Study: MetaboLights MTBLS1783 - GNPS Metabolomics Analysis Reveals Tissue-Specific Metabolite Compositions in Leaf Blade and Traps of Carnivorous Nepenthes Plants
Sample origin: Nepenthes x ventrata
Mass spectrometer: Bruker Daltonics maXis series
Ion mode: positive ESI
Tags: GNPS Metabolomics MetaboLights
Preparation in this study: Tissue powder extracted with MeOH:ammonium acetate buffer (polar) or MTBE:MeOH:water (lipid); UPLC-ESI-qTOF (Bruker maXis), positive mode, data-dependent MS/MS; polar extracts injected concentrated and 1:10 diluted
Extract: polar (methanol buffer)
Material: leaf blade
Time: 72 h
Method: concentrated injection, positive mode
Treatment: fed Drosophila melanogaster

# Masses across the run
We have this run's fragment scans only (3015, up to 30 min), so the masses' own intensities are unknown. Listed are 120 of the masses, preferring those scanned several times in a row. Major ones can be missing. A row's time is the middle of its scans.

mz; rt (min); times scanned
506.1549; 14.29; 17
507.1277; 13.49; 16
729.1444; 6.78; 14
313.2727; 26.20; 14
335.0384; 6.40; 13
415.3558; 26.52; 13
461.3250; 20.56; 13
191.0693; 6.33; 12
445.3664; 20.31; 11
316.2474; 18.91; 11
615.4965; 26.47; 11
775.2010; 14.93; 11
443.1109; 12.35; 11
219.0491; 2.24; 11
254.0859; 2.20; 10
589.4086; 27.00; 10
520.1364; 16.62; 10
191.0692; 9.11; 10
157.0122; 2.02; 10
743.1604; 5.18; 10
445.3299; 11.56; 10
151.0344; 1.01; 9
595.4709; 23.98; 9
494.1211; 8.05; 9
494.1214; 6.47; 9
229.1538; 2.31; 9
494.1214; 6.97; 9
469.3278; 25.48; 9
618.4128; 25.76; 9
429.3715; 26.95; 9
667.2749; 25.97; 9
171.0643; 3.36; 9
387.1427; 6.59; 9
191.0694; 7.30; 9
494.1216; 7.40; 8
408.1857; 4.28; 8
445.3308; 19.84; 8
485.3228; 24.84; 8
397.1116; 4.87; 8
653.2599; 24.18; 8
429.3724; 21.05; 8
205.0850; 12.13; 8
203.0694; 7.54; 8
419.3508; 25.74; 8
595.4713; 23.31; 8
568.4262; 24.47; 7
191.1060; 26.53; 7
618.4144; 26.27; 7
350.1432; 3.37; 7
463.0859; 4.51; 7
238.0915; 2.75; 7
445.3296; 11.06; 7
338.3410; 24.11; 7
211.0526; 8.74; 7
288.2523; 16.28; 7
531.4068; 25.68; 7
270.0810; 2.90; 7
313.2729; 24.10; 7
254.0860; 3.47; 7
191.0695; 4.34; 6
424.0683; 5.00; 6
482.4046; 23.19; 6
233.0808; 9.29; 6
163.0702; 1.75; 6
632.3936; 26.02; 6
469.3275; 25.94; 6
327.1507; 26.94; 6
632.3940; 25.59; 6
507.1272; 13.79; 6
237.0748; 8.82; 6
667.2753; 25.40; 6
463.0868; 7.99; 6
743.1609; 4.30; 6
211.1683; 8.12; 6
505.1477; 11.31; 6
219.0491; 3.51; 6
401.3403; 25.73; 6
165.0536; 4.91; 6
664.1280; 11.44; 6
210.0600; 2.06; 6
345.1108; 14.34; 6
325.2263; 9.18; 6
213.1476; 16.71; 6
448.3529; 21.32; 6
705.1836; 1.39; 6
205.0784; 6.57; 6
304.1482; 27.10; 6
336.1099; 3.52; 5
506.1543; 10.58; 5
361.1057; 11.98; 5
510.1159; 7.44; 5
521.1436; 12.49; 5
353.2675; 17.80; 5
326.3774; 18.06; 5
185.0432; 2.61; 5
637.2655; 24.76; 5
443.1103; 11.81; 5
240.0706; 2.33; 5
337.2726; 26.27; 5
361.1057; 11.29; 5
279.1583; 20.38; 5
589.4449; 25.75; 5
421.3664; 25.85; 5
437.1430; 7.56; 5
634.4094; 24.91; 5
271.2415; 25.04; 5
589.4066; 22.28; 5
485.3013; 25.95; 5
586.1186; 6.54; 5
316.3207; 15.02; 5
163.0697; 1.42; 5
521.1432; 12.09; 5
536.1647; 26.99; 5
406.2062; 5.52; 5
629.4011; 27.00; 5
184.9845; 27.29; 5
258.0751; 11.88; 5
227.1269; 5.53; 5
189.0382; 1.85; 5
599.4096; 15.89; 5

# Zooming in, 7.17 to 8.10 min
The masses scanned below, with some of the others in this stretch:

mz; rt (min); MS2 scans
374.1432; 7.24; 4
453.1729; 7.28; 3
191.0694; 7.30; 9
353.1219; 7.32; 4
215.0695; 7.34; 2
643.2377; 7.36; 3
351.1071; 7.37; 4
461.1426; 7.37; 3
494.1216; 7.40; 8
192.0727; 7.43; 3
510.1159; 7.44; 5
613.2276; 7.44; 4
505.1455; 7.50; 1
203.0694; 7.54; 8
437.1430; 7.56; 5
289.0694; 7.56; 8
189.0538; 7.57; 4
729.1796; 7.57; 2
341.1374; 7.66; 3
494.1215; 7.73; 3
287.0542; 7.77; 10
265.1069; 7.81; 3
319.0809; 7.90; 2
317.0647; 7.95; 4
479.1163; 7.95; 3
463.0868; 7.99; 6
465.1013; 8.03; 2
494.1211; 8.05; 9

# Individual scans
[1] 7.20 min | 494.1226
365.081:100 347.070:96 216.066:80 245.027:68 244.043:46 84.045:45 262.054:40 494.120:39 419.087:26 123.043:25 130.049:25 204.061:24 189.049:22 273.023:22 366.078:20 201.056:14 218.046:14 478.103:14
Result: Ion formula probably C21H24N3O9S+. Confidence 0.55.
Peak formulas, by exact mass: 494.120: precursor | 478.103: C21H22N2O9S+• | 366.078: C20H16NO4S+ | 365.081: C19H15N3O3S+• | 347.070: C16H15N2O5S+ | 273.023: C10H9O9+ | 262.054: C13H12NO3S+ | 245.027: C7H7N3O7+• | 244.043: C13H10NO2S+ | 204.061: C6H10N3O5+ | 201.056: C7H11N3O2S+• | 189.049: C6H9N2O5+ | 130.049: C5H8NO3+ | 123.043: C7H7O2+
Structure candidates for C21H23N3O9S [M+H]+, most likely first: 12% CC1=C(SCC(NC(=O)CCC(N)C(=O)O)C(=O)NCC(=O)O)C(=O)c2c(O)cccc2C1=O | 88% none of these

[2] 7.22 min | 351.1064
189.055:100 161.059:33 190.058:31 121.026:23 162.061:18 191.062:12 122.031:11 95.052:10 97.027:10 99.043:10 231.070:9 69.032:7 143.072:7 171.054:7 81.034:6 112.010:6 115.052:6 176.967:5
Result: Ion formula probably C17H19O8+. A better scan would help confirm this. Confidence 0.85.
Peak formulas, by exact mass: 189.055: C11H9O3+ | 176.967: C4HO8+ | 161.059: C10H9O2+ | 99.043: C5H7O2+ | 81.034: C5H5O+

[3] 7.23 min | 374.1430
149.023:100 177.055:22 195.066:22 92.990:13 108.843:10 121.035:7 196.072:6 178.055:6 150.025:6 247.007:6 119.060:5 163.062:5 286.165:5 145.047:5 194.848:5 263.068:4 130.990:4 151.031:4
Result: Likely formula C16H20O9 ([M+NH4]+, ion C16H24NO9+). Confidence 0.93. Likely class: Organooxygen compounds. A better scan would help confirm this.
Peak formulas, by exact mass: 286.165: C14H24NO5+ | 247.007: C8H7O9+ | 149.023: C8H5O3+
Structure candidates for C16H20O9 [M+NH4]+, most likely first: 15% CCOC(=O)c1ccccc1C(=O)OC1OC(CO)C(O)C(O)C1O (in silico) | 85% none of these

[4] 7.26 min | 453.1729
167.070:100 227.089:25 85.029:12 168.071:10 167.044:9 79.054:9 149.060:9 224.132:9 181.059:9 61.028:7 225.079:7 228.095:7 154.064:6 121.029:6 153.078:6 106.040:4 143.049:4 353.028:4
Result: Ion formula probably C22H29O10+. A better scan would help confirm this. Confidence 0.75.
Peak formulas, by exact mass: 167.070: C9H11O3+ | 149.060: C9H9O2+ | 143.049: C10H7O+ | 79.054: C6H7+ | 61.028: C2H5O2+
Structure candidates for C22H28O10 [M+H]+, most likely first: 17% COC1=CC2(C=C(OC)C1=O)C(CO)C(c1cc(OC)c(O)c(OC)c1)OC2C(O)CO | 5% COc1cc(CCCc2c(O)cc(OC3OC(CO)C(O)C(O)C3O)cc2O)ccc1O | 78% none of these

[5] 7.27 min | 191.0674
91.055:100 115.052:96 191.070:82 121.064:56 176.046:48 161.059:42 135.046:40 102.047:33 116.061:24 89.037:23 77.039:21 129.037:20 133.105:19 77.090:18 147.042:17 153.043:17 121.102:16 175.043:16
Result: Small ions: 91.055 C7H7+, 77.039 C6H5+. No formula scored well. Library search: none.

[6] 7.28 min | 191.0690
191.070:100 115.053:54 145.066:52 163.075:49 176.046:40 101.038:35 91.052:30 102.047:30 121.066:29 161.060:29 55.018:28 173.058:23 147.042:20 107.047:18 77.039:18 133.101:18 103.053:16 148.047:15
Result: The ion is C11H11O3+. A better scan would help confirm this.

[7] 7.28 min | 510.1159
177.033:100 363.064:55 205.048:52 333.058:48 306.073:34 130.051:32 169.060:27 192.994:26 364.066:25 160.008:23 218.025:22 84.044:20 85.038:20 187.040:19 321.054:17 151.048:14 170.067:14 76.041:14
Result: Small ions: 169.060 C7H9N2O3+, 84.044 C4H6NO+. No formula scored well. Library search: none.

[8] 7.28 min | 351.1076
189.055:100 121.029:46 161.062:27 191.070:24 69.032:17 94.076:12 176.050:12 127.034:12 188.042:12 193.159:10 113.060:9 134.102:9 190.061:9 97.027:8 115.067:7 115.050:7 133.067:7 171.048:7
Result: Ion formula probably C17H19O8+. A better scan would help confirm this. Confidence 0.69.
Peak formulas, by exact mass: 191.070: C11H11O3+ | 189.055: C11H9O3+ | 121.029: C7H5O2+ | 113.060: C6H9O2+ | 97.027: C5H5O2+

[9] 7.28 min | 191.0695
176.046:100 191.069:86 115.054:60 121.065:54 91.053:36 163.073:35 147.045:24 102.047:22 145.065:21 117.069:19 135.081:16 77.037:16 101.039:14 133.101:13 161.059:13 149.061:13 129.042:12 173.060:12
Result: Likely formula C11H10O3 ([M+H]+, ion C11H11O3+). A better scan would help confirm this. Confidence 0.92.
Peak formulas, by exact mass: 191.069: precursor | 176.046: C10H8O3+• | 173.060: C11H9O2+ | 161.059: C10H9O2+ | 145.065: C10H9O+ | 135.081: C9H11O+ | 121.065: C8H9O+ | 117.069: C9H9+ | 115.054: C9H7+ | 102.047: C8H6+• | 101.039: C8H5+ | 91.053: C7H7+

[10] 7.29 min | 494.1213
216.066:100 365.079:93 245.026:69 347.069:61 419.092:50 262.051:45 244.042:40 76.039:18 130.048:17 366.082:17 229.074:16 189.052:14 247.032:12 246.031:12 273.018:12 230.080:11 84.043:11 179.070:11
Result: Ion formula probably C21H24N3O9S+. Confidence 0.55.
Peak formulas, by exact mass: 365.079: C16H17N2O6S+ | 347.069: C16H15N2O5S+ | 262.051: C10H14O6S+• | 245.026: C13H9O3S+ | 244.042: C13H10NO2S+ | 229.074: C7H17O6S+ | 216.066: C12H10NO3+ | 189.052: C9H7N3O2+• | 179.070: C10H11O3+ | 84.043: C4H6NO+ | 76.039: C2H6NO2+
Structure candidates for C21H23N3O9S [M+H]+, most likely first: 12% CC1=C(SCC(NC(=O)CCC(N)C(=O)O)C(=O)NCC(=O)O)C(=O)c2c(O)cccc2C1=O | 88% none of these

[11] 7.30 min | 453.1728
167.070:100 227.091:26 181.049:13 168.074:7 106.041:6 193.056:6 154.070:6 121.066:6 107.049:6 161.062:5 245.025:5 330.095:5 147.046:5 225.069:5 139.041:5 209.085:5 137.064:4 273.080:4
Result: Ion formula probably C22H29O10+. A better scan would help confirm this. Confidence 0.75.
Peak formulas, by exact mass: 227.091: C11H15O5+ | 181.049: C9H9O4+ | 167.070: C9H11O3+ | 107.049: C7H7O+
Structure candidates for C22H28O10 [M+H]+, most likely first: 17% COC1=CC2(C=C(OC)C1=O)C(CO)C(c1cc(OC)c(O)c(OC)c1)OC2C(O)CO | 5% COc1cc(CCCc2c(O)cc(OC3OC(CO)C(O)C(O)C3O)cc2O)ccc1O | 78% none of these

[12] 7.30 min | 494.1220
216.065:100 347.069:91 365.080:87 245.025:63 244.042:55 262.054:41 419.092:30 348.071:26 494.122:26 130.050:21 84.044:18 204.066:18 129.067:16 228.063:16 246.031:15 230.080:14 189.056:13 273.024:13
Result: Likely formula C21H23N3O9S ([M+H]+, ion C21H24N3O9S+). Confidence 0.78. Likely class: Carboxylic acids and derivatives.
Peak formulas, by exact mass: 494.122: precursor | 365.080: C16H17N2O6S+ | 347.069: C16H15N2O5S+ | 273.024: C10H9O9+ | 262.054: C9H12NO8+ | 244.042: C13H10NO2S+ | 228.063: C10H12O6+• | 204.066: C11H10NO3+ | 130.050: C5H8NO3+ | 84.044: C4H6NO+
Structure candidates for C21H23N3O9S [M+H]+, most likely first: 50% CC1=C(SCC(NC(=O)CCC(N)C(=O)O)C(=O)NCC(=O)O)C(=O)c2c(O)cccc2C1=O | 50% none of these

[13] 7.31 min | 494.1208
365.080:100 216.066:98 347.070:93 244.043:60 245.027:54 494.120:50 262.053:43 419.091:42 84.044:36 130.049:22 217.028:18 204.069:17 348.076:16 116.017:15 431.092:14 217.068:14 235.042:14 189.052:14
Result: Ion formula probably C21H24N3O9S+. Confidence 0.55.
Peak formulas, by exact mass: 494.120: precursor | 419.091: C19H19N2O7S+ | 365.080: C16H17N2O6S+ | 347.070: C16H15N2O5S+ | 262.053: C13H12NO3S+ | 245.027: C7H7N3O7+• | 244.043: C13H10NO2S+ | 235.042: C12H11O3S+ | 216.066: C12H10NO3+ | 204.069: C8H14NO3S+ | 189.052: C9H7N3O2+• | 130.049: C5H8NO3+ | 84.044: C4H6NO+
Structure candidates for C21H23N3O9S [M+H]+, most likely first: 12% CC1=C(SCC(NC(=O)CCC(N)C(=O)O)C(=O)NCC(=O)O)C(=O)c2c(O)cccc2C1=O | 88% none of these

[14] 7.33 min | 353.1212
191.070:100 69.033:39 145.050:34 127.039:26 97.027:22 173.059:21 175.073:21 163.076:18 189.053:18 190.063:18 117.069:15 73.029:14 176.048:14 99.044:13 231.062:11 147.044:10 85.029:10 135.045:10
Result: Likely formula C17H20O8 ([M+H]+, ion C17H21O8+). Confidence 0.76.
Peak formulas, by exact mass: 191.070: C11H11O3+ | 173.059: C11H9O2+ | 163.076: C10H11O2+ | 147.044: C9H7O2+ | 145.050: C6H9O4+ | 127.039: C6H7O3+ | 117.069: C9H9+ | 99.044: C5H7O2+ | 97.027: C5H5O2+ | 73.029: C3H5O2+ | 69.033: C4H5O+

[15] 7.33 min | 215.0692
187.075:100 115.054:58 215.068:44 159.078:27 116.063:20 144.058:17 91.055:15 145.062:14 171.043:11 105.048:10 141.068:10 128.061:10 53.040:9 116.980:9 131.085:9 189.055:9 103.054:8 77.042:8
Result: The ion is C13H11O3+. A better scan would help confirm this. Confidence 0.95.
Peak formulas, by exact mass: 215.068: precursor | 187.075: C12H11O2+ | 171.043: C11H7O2+ | 131.085: C10H11+ | 116.063: C9H8+• | 115.054: C9H7+ | 103.054: C8H7+
Structure candidates for C13H10O3 [M+H]+, most likely first: 15% 4,5'-Dimethylangelicin, Cc1cc2c(ccc3c(C)cc(=O)oc32)o1 | 4% anhydrobarakol, Cc1cc2cc(=O)cc3oc(C)cc(o1)c23 | 3% 2-(5-methylfuran-2-yl)-1-benzofuran-6-ol, Cc1ccc(-c2cc3ccc(O)cc3o2)o1 | 78% none of these

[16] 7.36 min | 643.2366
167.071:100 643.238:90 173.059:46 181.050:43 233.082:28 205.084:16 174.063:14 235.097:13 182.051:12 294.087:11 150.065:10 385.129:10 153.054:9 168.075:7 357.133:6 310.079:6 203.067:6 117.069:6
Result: The ion is C33H39O13+. Confidence 0.98. Likely class: Furanoid lignans. A better scan would help confirm this.
Peak formulas, by exact mass: 643.238: precursor | 357.133: C20H21O6+ | 294.087: C18H14O4+• | 235.097: C13H15O4+ | 181.050: C9H9O4+ | 173.059: C11H9O2+ | 167.071: C9H11O3+ | 153.054: C8H9O3+ | 117.069: C9H9+

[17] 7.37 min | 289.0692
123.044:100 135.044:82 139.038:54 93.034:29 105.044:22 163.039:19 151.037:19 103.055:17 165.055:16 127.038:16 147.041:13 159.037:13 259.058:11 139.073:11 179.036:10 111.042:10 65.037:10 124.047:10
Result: Likely formula C15H12O6 ([M+H]+, ion C15H13O6+). A better scan would help confirm this. Confidence 0.73.
Peak formulas, by exact mass: 165.055: C9H9O3+ | 163.039: C9H7O3+ | 139.038: C7H7O3+ | 135.044: C8H7O2+ | 123.044: C7H7O2+ | 103.055: C8H7+

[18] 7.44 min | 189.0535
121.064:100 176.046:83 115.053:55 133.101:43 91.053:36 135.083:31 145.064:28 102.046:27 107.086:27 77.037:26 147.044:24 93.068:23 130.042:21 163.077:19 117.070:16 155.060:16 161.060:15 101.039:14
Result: Ion formula probably C11H9O3+. Confidence 0.87.
Peak formulas, by exact mass: 176.046: C10H8O3+• | 161.060: C10H9O2+ | 147.044: C9H7O2+ | 145.064: C10H9O+ | 117.070: C9H9+ | 115.053: C9H7+ | 102.046: C8H6+• | 77.037: C6H5+

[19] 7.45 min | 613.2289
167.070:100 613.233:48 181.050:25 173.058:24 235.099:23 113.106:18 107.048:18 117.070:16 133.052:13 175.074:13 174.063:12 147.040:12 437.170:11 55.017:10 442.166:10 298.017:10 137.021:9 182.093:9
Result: Ion formula probably C32H37O12+. A better scan would help confirm this.

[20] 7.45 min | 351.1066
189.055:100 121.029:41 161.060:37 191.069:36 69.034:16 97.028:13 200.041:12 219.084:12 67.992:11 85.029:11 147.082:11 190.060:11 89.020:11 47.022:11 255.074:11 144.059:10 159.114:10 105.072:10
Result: Likely formula C17H18O8 ([M+H]+, ion C17H19O8+). Confidence 0.75.
Peak formulas, by exact mass: 191.069: C11H11O3+ | 189.055: C11H9O3+ | 121.029: C7H5O2+ | 97.028: C5H5O2+ | 69.034: C4H5O+

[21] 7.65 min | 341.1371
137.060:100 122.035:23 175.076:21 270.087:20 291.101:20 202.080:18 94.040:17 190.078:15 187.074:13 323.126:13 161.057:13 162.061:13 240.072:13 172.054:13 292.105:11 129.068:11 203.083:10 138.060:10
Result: The ion is C20H21O5+. Confidence 0.99.
Peak formulas, by exact mass: 323.126: C20H19O4+ | 291.101: C19H15O3+ | 187.074: C12H11O2+ | 175.076: C11H11O2+ | 137.060: C8H9O2+ | 122.035: C7H6O2+• | 94.040: C6H6O+•

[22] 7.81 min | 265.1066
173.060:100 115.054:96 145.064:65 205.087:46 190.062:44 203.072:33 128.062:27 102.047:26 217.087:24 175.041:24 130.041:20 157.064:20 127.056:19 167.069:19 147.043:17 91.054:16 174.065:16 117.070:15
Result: Ion formula probably C14H17O5+. Confidence 0.61.
Peak formulas, by exact mass: 190.062: C11H10O3+• | 173.060: C11H9O2+ | 167.069: C9H11O3+ | 157.064: C11H9O+ | 145.064: C10H9O+ | 130.041: C9H6O+• | 128.062: C10H8+• | 117.070: C9H9+ | 115.054: C9H7+ | 91.054: C7H7+
Structure candidates for C14H16O5 [M+H]+, most likely first: 37% COC(=O)C=CC=Cc1cc(OC)c(O)c(OC)c1 | 63% none of these

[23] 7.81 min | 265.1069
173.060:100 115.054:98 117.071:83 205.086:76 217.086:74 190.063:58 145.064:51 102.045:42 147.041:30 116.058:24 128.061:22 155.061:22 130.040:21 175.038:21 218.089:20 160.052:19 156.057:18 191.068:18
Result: Ion formula probably C14H17O5+. Confidence 0.61.
Peak formulas, by exact mass: 217.086: C13H13O3+ | 205.086: C12H13O3+ | 190.063: C11H10O3+• | 175.038: C10H7O3+ | 173.060: C11H9O2+ | 160.052: C10H8O2+• | 156.057: C11H8O+• | 145.064: C10H9O+ | 115.054: C9H7+ | 102.045: C8H6+•
Structure candidates for C14H16O5 [M+H]+, most likely first: 37% COC(=O)C=CC=Cc1cc(OC)c(O)c(OC)c1 | 63% none of these

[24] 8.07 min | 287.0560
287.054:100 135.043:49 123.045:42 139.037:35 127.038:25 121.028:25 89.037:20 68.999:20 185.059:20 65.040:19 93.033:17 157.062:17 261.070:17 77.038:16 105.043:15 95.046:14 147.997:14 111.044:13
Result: Small ions: 93.033 C6H5O+. No formula scored well. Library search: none.

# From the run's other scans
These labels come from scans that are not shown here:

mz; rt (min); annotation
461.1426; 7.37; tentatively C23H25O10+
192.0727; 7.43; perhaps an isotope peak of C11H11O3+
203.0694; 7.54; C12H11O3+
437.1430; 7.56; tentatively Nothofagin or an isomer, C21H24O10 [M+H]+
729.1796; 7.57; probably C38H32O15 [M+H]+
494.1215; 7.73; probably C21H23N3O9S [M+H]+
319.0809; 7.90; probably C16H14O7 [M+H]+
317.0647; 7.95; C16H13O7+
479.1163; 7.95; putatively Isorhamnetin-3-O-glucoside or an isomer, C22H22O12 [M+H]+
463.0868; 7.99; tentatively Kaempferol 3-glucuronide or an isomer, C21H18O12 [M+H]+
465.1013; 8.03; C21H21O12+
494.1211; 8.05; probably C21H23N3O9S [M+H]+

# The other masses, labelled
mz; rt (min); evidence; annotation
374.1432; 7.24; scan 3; probably C16H20O9 [M+NH4]+
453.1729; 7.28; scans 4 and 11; tentatively C22H29O10+
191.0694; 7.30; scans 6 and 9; probably C11H10O3 [M+H]+
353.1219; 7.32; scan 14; probably C17H20O8 [M+H]+
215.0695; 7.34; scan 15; probably C13H11O3+
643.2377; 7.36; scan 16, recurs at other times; probably C33H39O13+ (perhaps background, or a peak's tail)
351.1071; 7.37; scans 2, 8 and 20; probably C17H18O8 [M+H]+
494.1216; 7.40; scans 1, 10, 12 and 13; probably C21H23N3O9S [M+H]+
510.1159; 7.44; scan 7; no label
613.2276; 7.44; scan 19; tentatively C32H37O12+
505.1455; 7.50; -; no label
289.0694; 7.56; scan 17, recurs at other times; probably C15H12O6 [M+H]+ (perhaps background, or a peak's tail)
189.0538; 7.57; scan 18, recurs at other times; tentatively C11H9O3+ (perhaps background, or a peak's tail)
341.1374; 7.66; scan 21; C20H21O5+
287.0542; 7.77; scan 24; no label
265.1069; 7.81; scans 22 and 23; tentatively C14H17O5+